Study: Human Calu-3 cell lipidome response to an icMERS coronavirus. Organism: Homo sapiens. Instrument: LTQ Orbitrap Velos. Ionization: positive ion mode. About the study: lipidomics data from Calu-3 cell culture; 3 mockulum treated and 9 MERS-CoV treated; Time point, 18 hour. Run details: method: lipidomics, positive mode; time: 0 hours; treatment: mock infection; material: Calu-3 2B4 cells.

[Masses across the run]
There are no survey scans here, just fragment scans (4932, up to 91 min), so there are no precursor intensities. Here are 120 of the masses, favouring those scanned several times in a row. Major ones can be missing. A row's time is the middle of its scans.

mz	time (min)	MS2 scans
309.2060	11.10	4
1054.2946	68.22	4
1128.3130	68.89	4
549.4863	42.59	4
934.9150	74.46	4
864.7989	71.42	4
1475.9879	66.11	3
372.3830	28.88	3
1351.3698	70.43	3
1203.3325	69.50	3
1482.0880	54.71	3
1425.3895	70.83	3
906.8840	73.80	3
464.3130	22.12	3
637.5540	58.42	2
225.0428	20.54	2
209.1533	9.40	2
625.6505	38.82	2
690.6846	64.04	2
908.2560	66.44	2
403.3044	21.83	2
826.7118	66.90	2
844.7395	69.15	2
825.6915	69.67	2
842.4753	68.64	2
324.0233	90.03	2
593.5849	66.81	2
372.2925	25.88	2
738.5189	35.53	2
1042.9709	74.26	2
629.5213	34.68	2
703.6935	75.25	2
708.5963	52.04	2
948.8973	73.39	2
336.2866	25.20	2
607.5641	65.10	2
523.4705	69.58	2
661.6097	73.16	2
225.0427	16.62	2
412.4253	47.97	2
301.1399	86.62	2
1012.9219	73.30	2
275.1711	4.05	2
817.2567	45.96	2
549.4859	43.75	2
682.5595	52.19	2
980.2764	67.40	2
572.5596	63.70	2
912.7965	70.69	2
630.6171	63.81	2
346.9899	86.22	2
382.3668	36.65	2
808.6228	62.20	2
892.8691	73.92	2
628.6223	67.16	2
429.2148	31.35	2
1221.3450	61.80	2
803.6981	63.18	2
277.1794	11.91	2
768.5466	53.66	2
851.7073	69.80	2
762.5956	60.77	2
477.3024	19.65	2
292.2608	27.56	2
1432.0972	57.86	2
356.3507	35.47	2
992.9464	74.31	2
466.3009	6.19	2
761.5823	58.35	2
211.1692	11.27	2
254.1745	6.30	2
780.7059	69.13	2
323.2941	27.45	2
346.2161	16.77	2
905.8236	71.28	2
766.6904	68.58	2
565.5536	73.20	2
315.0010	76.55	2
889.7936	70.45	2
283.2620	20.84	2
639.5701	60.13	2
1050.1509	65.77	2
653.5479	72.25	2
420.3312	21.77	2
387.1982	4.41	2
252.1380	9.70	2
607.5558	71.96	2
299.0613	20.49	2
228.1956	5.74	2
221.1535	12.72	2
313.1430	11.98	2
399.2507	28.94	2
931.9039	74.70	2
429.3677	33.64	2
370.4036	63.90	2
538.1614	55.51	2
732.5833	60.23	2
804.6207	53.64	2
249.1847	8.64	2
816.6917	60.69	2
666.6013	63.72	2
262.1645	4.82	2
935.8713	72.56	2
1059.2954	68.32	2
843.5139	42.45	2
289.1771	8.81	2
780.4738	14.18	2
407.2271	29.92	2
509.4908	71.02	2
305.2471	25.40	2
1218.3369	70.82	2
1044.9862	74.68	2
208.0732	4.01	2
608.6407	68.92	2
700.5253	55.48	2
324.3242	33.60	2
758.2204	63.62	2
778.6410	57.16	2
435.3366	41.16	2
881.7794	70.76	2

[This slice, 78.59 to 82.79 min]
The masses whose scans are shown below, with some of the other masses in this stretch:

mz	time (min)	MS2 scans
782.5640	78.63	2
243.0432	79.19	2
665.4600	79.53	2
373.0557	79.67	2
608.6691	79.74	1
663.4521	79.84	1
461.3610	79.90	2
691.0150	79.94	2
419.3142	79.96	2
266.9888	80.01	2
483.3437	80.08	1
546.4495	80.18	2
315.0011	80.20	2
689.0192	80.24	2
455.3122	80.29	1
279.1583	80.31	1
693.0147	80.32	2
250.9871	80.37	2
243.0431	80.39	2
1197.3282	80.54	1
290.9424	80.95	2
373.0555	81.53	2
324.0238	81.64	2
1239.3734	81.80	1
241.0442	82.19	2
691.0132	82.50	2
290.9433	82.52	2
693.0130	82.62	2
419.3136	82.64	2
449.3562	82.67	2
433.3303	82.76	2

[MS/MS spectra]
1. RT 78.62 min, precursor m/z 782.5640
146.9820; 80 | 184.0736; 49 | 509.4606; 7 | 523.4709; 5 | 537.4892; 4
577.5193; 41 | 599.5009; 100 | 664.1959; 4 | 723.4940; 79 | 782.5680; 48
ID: Lipid PC 34:1 (C42H82NO8P, [M+Na]+); chains and positions are not fixed.
Assigned peaks: 782.5680: C42H82NNaO8P+ (precursor); 723.4940: C39H73NaO8P+ (C3H9N lost); 146.9820: C2H5NaO4P+

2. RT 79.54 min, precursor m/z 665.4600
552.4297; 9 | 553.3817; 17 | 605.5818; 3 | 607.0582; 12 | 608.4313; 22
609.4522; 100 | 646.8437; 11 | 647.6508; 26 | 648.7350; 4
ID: Ion formula probably C42H64O4P+. What was isolated is the M+2 isotope of that ion.

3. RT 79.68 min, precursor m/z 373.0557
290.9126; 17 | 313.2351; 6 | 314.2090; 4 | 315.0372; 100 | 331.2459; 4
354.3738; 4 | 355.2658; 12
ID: Reads as inorganic or metal-containing ion. This scan alone may not settle the call.

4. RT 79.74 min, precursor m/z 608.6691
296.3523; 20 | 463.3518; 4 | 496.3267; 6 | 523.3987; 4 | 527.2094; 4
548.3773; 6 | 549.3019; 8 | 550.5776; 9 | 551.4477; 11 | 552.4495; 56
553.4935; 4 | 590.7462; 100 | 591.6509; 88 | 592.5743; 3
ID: Reads as inorganic or metal-containing ion.

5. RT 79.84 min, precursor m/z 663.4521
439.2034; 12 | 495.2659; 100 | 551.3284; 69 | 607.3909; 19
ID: [M+H]+ of C42H63O4P; best candidate, uncertain: Tris(2,4-di-tert-butylphenyl)phosphate, CC(C)(C)c1ccc(OP(=O)(Oc2ccc(C(C)(C)C)cc2C(C)(C)C)Oc2ccc(C(C)(C)C)cc2C(C)(C)C)c(C(C)(C)C)c1. Class: Organic phosphoric acids and derivatives.
Ranked candidates for C42H63O4P [M+H]+: Tris(2,4-di-tert-butylphenyl)phosphate, CC(C)(C)c1ccc(OP(=O)(Oc2ccc(C(C)(C)C)cc2C(C)(C)C)Oc2ccc(C(C)(C)C)cc2C(C)(C)C)c(C(C)(C)C)c1 (54%); tris(3,5-ditert-butylphenyl) phosphate, CC(C)(C)c1cc(OP(=O)(Oc2cc(C(C)(C)C)cc(C(C)(C)C)c2)Oc2cc(C(C)(C)C)cc(C(C)(C)C)c2)cc(C(C)(C)C)c1 (4%); none of these (42%)
Assigned peaks: 607.3909: C38H56O4P+ (C4H8 lost); 551.3284: C34H48O4P+ (C8H16 lost); 495.2659: C30H40O4P+ (C12H24 lost); 439.2034: C26H32O4P+

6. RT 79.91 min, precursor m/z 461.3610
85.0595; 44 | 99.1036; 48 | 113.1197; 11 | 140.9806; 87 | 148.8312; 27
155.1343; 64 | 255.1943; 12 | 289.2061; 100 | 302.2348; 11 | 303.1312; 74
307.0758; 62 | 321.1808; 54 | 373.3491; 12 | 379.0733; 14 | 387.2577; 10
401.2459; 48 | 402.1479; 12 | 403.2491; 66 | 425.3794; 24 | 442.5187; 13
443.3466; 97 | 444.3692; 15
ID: Ion formula probably C29H49O4+. Some main peaks are unassigned, so the spectrum may be mixed.

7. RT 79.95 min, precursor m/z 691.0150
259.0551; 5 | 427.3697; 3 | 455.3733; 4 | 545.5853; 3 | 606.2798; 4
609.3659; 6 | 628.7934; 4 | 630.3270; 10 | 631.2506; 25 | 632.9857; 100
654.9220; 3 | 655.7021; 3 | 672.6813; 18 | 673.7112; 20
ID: Reads as inorganic or metal-containing ion. This scan alone may not settle the call.

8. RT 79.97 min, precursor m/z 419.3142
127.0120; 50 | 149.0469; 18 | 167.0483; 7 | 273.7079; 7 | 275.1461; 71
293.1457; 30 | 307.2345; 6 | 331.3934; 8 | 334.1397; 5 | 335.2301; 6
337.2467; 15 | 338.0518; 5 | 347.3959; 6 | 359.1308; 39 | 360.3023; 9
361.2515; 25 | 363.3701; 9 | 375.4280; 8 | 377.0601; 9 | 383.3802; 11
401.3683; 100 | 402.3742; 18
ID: The ion is C26H43O4+. This scan alone may not settle the call. Some main peaks are unassigned, so the spectrum may be mixed.

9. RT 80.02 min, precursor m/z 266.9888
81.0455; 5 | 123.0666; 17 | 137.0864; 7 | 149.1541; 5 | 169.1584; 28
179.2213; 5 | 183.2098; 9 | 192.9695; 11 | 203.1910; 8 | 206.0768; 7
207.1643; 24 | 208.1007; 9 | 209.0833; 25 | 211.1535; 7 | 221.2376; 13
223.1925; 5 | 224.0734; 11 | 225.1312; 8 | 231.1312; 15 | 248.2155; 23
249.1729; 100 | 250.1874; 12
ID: Reads as inorganic or metal-containing ion. This scan alone may not settle the call.

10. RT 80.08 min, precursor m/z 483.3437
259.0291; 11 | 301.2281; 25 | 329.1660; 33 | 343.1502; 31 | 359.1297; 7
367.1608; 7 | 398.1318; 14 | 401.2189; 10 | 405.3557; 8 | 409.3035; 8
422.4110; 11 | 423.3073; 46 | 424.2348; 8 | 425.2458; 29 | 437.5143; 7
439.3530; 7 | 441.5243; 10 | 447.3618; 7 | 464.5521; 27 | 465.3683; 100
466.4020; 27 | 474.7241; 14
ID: Ion formula probably C29H48NaO4+. This scan alone may not settle the call.

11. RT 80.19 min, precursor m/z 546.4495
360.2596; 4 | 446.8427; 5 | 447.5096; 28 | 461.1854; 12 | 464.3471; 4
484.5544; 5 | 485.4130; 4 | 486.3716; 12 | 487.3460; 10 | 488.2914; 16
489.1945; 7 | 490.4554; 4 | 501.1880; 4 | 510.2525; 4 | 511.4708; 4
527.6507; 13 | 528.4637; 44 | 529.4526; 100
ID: Ion formula probably C34H60NO4+. This scan alone may not settle the call.

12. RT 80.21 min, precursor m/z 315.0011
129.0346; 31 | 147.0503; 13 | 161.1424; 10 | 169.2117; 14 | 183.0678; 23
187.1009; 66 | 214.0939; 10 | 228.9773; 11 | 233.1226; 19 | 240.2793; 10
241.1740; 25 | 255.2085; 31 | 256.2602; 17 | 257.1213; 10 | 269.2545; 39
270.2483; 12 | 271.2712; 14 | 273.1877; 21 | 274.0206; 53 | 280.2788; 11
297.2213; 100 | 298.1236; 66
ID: Reads as inorganic or metal-containing ion. This scan alone may not settle the call.

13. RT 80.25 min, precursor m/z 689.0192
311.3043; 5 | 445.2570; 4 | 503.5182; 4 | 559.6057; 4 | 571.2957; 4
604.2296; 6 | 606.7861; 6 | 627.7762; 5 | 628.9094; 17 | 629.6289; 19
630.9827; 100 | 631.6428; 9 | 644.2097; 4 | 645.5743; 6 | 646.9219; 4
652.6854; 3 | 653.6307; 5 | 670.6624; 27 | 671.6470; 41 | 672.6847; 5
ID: Reads as inorganic or metal-containing ion.

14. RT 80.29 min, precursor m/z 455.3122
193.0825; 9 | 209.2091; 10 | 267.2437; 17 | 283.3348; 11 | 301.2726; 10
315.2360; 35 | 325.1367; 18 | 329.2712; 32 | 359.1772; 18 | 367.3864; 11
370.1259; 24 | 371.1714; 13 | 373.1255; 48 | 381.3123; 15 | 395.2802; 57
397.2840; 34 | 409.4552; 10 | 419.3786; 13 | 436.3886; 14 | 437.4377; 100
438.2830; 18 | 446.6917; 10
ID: Ion formula probably C27H44NaO4+. Another ion of the same compound would help confirm this.

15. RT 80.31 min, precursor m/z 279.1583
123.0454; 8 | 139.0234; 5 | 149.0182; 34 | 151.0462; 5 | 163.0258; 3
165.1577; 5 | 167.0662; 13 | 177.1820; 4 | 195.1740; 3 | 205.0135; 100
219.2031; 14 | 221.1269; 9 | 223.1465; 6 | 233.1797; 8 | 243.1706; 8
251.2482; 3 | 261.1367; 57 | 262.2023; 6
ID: The ion is C16H23O4+. This scan alone may not settle the call. Some main peaks are unassigned, so the spectrum may be mixed.

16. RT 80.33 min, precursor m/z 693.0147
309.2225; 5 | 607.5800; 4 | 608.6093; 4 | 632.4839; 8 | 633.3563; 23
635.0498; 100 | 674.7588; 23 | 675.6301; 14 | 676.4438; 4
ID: Reads as inorganic or metal-containing ion. This scan alone may not settle the call.

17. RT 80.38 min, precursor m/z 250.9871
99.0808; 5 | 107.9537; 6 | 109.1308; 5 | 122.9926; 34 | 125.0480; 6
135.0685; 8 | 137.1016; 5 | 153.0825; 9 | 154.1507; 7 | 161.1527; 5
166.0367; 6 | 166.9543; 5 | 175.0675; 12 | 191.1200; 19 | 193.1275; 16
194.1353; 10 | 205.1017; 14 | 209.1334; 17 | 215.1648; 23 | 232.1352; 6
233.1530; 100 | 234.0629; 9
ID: Reads as inorganic or metal-containing ion. This scan alone may not settle the call.

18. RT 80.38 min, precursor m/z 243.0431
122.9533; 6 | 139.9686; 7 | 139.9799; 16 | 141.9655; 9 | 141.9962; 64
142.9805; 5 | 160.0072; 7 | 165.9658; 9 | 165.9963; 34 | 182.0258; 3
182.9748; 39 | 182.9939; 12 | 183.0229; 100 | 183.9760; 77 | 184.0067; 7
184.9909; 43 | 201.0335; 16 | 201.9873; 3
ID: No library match. No formula scored well. Precursor loses C2H2O to 201.0335, C2H4O2 to 183.0229.

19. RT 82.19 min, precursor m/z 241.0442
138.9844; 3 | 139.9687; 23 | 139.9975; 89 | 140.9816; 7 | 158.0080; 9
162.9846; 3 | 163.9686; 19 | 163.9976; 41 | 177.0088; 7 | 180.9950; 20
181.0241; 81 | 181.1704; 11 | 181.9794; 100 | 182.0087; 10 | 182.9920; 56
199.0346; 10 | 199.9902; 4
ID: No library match. No formula scored well. Precursor loses C2H2O to 199.0346, C2H4O2 to 181.0241.

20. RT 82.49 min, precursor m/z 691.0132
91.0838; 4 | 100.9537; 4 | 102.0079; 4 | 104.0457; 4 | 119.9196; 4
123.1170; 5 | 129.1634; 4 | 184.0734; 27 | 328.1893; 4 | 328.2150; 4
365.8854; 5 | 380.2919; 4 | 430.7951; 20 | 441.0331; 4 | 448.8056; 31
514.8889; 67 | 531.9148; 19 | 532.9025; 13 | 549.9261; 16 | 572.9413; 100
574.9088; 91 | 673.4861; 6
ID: Reads as inorganic or metal-containing ion.

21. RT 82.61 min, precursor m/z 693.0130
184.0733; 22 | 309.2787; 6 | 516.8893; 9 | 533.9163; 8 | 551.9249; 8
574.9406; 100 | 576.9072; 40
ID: Reads as inorganic or metal-containing ion.

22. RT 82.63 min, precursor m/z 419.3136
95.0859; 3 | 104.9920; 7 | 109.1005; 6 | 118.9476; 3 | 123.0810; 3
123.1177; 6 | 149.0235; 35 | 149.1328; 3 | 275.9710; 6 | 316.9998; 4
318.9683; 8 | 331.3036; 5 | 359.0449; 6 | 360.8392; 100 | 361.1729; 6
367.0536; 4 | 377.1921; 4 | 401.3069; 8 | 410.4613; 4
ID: C26H43O4+; most likely C26H42O4 as [M+H]+. No structure assigned.

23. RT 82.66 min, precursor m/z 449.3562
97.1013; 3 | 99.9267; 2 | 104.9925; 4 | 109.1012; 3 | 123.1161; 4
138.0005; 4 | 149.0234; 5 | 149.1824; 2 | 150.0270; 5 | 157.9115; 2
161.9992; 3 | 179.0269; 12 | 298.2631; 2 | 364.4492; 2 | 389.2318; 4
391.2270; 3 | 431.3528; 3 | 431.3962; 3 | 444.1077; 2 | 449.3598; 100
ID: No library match. No formula scored well. Small ions: 123.1161 C9H15+, 109.1012 C8H13+, 97.1013 C7H13+.

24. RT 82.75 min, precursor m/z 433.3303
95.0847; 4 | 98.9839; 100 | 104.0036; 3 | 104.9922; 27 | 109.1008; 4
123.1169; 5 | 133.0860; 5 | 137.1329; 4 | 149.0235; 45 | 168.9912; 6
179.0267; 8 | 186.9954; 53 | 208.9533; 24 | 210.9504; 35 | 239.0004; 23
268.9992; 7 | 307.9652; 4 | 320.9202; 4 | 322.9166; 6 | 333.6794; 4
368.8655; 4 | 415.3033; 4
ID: Ion formula probably C27H45O4+. This scan alone may not settle the call.

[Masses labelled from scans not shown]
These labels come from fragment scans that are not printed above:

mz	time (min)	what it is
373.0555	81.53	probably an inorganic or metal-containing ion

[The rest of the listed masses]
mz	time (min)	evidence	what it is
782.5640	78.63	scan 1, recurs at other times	PC 34:1, C42H82NO8P [M+Na]+ (perhaps background, or a peak's tail)
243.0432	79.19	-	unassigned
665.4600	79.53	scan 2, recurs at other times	perhaps an isotope peak of C42H64O4P+ (perhaps background, or a peak's tail)
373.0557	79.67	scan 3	probably an inorganic or metal-containing ion
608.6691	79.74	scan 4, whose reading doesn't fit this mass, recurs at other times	unassigned (perhaps background, or a peak's tail)
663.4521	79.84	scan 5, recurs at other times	tentatively Tris(2,4-di-tert-butylphenyl)phosphate, C42H63O4P [M+H]+, usually a lab contaminant (perhaps background, or a peak's tail)
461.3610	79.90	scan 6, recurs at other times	tentatively C29H49O4+ (the spectrum may be mixed) (perhaps background, or a peak's tail)
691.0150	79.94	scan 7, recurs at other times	probably an inorganic or metal-containing ion (perhaps background, or a peak's tail)
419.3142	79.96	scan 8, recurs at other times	probably C26H43O4+ (the spectrum may be mixed) (perhaps background, or a peak's tail)
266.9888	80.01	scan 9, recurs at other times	probably an inorganic or metal-containing ion (perhaps background, or a peak's tail)
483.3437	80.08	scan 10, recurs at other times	tentatively C29H48NaO4+ (perhaps background, or a peak's tail)
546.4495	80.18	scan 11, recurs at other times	tentatively C34H60NO4+ (perhaps background, or a peak's tail)
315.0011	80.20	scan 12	probably an inorganic or metal-containing ion
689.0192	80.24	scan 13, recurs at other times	probably an inorganic or metal-containing ion (perhaps background, or a peak's tail)
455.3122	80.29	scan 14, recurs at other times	tentatively C27H44NaO4+ (perhaps background, or a peak's tail)
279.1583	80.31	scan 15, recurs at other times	probably C16H23O4+ (the spectrum may be mixed) (perhaps background, or a peak's tail)
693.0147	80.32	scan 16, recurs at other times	probably an inorganic or metal-containing ion (perhaps background, or a peak's tail)
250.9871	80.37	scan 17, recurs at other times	probably an inorganic or metal-containing ion (perhaps background, or a peak's tail)
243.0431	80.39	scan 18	unassigned
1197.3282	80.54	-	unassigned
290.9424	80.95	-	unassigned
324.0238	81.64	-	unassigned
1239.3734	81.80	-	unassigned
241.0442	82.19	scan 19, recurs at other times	unassigned (perhaps background, or a peak's tail)
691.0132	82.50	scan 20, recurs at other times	probably an inorganic or metal-containing ion (perhaps background, or a peak's tail)
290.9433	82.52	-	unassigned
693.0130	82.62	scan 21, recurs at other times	probably an inorganic or metal-containing ion (perhaps background, or a peak's tail)
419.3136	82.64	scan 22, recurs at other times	probably C26H42O4 [M+H]+ (perhaps background, or a peak's tail)
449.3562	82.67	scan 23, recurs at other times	unassigned (perhaps background, or a peak's tail)
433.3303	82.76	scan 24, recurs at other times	tentatively C27H45O4+ (perhaps background, or a peak's tail)